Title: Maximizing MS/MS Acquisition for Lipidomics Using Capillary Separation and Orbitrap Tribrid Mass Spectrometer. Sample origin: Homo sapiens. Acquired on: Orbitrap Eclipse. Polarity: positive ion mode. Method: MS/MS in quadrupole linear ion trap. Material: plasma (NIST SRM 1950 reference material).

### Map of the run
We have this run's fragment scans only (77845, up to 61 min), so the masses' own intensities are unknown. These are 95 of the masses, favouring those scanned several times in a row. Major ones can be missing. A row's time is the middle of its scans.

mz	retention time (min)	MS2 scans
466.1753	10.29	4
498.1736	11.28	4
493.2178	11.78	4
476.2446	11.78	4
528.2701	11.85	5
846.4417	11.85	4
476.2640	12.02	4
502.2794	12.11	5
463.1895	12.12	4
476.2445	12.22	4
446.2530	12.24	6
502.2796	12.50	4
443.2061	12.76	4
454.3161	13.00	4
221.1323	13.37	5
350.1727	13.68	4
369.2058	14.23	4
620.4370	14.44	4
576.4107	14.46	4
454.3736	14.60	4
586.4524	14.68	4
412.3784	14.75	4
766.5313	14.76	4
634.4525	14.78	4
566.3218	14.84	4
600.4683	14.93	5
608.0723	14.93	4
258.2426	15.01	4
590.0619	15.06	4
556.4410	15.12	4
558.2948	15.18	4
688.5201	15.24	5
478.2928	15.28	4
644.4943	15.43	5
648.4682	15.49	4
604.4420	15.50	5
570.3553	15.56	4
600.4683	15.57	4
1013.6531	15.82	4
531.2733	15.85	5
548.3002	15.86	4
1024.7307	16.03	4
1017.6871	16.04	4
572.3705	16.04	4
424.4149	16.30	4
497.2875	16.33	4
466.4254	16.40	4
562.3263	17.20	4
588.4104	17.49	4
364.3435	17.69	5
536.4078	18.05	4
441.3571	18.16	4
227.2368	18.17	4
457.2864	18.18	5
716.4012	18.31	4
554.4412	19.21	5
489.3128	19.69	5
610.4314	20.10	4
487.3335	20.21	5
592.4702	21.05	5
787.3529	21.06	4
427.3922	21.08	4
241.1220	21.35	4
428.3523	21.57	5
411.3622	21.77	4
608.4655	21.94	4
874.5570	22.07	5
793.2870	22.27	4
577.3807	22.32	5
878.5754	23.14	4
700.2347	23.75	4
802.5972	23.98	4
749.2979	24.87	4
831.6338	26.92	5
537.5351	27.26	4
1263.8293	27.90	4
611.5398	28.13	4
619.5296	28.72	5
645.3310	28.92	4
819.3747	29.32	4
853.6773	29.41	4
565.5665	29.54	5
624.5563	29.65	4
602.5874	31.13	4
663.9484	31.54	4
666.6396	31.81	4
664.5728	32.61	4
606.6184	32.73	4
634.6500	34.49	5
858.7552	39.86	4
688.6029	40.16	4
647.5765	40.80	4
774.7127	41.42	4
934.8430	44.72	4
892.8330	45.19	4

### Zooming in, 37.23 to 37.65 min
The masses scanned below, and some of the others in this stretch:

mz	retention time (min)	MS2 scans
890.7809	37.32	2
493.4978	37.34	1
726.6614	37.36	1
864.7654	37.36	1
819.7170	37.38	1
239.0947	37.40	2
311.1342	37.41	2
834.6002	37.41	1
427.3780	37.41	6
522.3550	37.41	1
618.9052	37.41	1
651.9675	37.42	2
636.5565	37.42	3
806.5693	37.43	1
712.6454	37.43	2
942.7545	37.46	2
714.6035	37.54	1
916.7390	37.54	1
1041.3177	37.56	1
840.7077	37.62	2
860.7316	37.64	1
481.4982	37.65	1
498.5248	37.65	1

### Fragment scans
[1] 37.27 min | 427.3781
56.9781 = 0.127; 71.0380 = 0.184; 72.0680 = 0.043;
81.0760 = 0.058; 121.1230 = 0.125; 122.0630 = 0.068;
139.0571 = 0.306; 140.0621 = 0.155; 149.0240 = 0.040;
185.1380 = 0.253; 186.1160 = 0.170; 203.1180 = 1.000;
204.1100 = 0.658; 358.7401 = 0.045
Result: Composition C26H51O4+; not identified further. A better scan would help confirm this. Some main peaks are unassigned, so the spectrum may be mixed.

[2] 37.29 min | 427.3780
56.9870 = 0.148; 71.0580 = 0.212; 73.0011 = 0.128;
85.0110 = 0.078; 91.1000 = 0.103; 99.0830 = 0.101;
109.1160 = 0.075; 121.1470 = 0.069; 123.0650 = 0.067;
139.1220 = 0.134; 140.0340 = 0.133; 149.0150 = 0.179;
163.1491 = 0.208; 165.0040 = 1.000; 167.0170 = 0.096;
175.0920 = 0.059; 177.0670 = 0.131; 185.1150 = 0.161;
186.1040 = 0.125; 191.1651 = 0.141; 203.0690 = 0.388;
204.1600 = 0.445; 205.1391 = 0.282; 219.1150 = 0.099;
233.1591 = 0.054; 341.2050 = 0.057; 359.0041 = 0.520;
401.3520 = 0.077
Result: Composition C26H51O4+; not identified further. A better scan would help confirm this. Some main peaks are unassigned, so the spectrum may be mixed.

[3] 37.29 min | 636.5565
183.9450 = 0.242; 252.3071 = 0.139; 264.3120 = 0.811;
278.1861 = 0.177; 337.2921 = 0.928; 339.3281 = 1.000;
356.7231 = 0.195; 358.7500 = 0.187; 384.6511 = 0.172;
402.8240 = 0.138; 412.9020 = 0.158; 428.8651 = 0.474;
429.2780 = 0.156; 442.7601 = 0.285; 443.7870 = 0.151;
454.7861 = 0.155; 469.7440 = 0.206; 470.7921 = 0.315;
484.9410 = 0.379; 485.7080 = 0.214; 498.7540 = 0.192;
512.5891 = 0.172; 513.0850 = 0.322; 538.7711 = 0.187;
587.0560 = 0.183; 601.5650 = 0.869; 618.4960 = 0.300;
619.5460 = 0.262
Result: Ion formula probably C39H74NO5+. A better scan would help confirm this. Some main peaks are unassigned, so the spectrum may be mixed.

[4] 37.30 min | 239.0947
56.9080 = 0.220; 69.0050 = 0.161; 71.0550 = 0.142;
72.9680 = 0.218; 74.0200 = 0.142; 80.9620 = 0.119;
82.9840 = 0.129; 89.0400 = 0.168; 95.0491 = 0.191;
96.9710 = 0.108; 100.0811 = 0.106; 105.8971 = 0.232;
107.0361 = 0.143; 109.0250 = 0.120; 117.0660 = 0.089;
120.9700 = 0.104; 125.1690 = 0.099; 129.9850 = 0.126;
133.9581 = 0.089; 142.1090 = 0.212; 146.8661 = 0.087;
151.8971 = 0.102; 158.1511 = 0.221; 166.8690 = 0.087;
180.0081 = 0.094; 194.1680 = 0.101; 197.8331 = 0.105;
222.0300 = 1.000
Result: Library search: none. No confident formula.

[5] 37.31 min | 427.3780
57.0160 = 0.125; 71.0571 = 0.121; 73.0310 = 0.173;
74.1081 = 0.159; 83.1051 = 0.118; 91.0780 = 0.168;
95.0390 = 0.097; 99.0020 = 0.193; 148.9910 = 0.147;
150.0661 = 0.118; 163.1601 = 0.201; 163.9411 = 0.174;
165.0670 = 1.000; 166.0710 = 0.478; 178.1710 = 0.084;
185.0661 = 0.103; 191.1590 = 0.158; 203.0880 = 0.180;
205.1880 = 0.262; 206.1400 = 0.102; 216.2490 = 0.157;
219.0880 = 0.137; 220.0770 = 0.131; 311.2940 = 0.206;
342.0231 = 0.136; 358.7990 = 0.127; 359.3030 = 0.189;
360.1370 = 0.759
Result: Composition C26H51O4+; not identified further. A better scan would help confirm this. Some main peaks are unassigned, so the spectrum may be mixed.

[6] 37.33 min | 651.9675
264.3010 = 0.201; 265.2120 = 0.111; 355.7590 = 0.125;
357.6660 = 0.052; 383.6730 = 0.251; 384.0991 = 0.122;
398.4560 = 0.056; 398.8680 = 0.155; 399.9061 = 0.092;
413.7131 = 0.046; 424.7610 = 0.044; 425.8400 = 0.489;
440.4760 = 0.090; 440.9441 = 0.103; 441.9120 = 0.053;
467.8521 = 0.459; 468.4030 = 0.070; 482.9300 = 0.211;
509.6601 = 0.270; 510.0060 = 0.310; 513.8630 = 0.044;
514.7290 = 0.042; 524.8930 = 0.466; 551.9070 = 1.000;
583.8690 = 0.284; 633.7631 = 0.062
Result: Likely inorganic or metal-containing ion.

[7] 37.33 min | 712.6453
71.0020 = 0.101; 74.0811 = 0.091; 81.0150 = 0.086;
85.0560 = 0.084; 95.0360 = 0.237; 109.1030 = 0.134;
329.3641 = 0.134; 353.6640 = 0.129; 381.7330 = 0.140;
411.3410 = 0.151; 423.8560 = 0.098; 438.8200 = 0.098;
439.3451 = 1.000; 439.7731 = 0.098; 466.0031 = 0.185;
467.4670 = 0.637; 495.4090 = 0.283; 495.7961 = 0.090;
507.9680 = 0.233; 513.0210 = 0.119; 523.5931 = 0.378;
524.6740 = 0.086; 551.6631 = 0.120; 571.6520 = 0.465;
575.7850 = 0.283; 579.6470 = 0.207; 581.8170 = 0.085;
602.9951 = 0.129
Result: Ion formula probably C43H86NO6+. Some main peaks are unassigned, so the spectrum may be mixed.

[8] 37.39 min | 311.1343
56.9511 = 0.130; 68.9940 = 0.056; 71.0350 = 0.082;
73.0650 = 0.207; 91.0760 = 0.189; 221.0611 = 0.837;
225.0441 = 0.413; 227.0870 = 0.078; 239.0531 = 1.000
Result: Likely siloxane background ion. A better scan would help confirm this.

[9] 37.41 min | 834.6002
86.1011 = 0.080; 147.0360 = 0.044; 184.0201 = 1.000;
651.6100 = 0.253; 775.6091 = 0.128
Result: Ion formula probably C48H85NO8P+. A better scan would help confirm this.

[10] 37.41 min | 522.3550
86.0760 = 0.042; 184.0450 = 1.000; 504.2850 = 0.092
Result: Ion formula probably C26H53NO7P+.

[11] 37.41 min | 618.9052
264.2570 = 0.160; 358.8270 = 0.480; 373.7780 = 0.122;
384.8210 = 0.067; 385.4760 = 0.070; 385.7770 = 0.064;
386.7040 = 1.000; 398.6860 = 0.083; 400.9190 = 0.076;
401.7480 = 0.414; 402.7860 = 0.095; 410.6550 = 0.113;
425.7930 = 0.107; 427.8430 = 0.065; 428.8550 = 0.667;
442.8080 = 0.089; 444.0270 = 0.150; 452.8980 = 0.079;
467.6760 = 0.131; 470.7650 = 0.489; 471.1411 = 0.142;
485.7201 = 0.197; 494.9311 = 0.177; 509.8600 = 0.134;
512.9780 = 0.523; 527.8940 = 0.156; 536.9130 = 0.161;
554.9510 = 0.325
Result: Likely inorganic or metal-containing ion.

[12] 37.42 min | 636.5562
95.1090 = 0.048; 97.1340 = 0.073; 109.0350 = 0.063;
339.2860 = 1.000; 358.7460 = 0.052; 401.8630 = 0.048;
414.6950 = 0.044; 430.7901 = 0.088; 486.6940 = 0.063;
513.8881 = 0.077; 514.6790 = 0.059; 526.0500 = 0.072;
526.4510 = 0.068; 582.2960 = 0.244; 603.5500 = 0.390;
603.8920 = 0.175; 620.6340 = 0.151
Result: Ion formula probably C39H74NO5+.

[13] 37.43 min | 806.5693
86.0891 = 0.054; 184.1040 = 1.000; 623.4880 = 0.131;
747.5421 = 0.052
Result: Ion formula probably C46H81NO8P+. A better scan would help confirm this. Some main peaks are unassigned, so the spectrum may be mixed.

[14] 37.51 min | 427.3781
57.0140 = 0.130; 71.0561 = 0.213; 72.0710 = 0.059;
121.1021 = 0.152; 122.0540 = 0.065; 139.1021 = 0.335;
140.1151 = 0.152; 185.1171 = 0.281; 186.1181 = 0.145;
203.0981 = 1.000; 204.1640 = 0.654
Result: Composition C26H51O4+; not identified further. A better scan would help confirm this. Some main peaks are unassigned, so the spectrum may be mixed.

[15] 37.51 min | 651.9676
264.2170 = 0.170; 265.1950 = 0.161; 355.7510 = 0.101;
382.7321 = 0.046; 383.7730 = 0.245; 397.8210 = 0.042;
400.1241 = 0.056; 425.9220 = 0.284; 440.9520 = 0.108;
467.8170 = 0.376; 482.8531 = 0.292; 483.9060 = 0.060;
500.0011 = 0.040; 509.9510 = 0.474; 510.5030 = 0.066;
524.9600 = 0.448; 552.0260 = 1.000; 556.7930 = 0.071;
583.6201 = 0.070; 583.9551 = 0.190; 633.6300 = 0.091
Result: Likely inorganic or metal-containing ion.

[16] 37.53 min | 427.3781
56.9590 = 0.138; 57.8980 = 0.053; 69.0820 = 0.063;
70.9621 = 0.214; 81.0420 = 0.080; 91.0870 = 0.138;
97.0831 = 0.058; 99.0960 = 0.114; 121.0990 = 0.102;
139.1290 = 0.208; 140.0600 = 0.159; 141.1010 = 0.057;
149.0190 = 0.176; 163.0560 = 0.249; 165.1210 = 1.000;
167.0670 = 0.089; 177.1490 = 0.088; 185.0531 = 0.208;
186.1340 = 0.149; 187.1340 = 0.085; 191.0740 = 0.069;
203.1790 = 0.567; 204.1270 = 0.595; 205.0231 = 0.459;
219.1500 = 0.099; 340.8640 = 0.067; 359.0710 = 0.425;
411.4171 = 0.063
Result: Ion formula probably C26H51O4+. Some main peaks are unassigned, so the spectrum may be mixed.

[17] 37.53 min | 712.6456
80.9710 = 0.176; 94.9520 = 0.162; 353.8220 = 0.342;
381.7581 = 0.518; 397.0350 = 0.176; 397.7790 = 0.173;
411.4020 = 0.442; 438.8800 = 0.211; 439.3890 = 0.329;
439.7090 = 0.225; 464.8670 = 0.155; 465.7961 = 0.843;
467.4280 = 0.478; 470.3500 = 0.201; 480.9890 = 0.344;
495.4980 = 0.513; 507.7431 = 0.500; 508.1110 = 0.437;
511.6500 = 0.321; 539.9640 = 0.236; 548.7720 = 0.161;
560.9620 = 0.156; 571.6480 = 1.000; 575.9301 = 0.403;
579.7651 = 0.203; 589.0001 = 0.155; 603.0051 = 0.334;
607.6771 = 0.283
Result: Ion formula probably C43H86NO6+. Some main peaks are unassigned, so the spectrum may be mixed.

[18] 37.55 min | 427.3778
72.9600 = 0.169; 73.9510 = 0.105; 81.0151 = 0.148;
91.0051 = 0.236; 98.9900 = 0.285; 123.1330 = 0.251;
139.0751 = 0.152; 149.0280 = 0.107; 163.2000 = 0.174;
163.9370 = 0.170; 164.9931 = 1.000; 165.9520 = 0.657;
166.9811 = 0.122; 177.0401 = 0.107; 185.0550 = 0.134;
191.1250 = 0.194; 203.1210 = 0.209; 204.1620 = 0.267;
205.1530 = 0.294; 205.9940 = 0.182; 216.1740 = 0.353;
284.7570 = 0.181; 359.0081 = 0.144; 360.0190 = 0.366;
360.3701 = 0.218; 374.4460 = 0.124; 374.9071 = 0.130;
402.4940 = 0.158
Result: Composition C26H51O4+; not identified further. A better scan would help confirm this. Some main peaks are unassigned, so the spectrum may be mixed.

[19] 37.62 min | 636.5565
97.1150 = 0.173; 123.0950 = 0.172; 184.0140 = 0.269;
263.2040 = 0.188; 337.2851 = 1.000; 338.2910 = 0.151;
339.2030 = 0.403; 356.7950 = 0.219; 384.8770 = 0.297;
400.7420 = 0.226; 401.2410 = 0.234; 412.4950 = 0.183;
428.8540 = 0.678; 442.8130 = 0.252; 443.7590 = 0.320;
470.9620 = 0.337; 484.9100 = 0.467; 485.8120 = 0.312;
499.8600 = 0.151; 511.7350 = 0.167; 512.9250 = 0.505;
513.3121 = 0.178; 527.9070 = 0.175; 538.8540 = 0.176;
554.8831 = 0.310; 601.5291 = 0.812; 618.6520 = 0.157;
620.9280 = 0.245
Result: Ion formula probably C39H74NO5+. Some main peaks are unassigned, so the spectrum may be mixed.

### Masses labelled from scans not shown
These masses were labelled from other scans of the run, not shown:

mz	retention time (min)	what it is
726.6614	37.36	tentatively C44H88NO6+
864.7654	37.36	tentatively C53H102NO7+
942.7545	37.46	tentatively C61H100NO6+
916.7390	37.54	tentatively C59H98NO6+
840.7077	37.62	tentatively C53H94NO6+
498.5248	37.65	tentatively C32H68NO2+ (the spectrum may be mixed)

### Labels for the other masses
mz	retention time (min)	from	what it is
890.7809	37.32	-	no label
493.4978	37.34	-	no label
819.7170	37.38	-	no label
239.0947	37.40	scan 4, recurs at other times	no label (perhaps background, or a peak's tail)
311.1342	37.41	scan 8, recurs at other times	probably a siloxane background ion (perhaps background, or a peak's tail)
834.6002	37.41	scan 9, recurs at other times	tentatively C48H85NO8P+ (perhaps background, or a peak's tail)
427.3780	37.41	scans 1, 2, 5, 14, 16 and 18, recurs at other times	probably C26H51O4+ (the spectrum may be mixed) (perhaps background, or a peak's tail)
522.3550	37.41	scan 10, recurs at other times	tentatively C26H53NO7P+ (perhaps background, or a peak's tail)
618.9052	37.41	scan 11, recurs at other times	probably an inorganic or metal-containing ion (perhaps background, or a peak's tail)
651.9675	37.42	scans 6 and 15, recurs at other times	probably an inorganic or metal-containing ion (perhaps background, or a peak's tail)
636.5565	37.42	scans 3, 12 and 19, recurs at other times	tentatively C39H74NO5+ (the spectrum may be mixed) (perhaps background, or a peak's tail)
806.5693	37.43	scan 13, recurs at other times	tentatively C46H81NO8P+ (the spectrum may be mixed) (perhaps background, or a peak's tail)
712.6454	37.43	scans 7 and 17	tentatively C43H86NO6+ (the spectrum may be mixed)
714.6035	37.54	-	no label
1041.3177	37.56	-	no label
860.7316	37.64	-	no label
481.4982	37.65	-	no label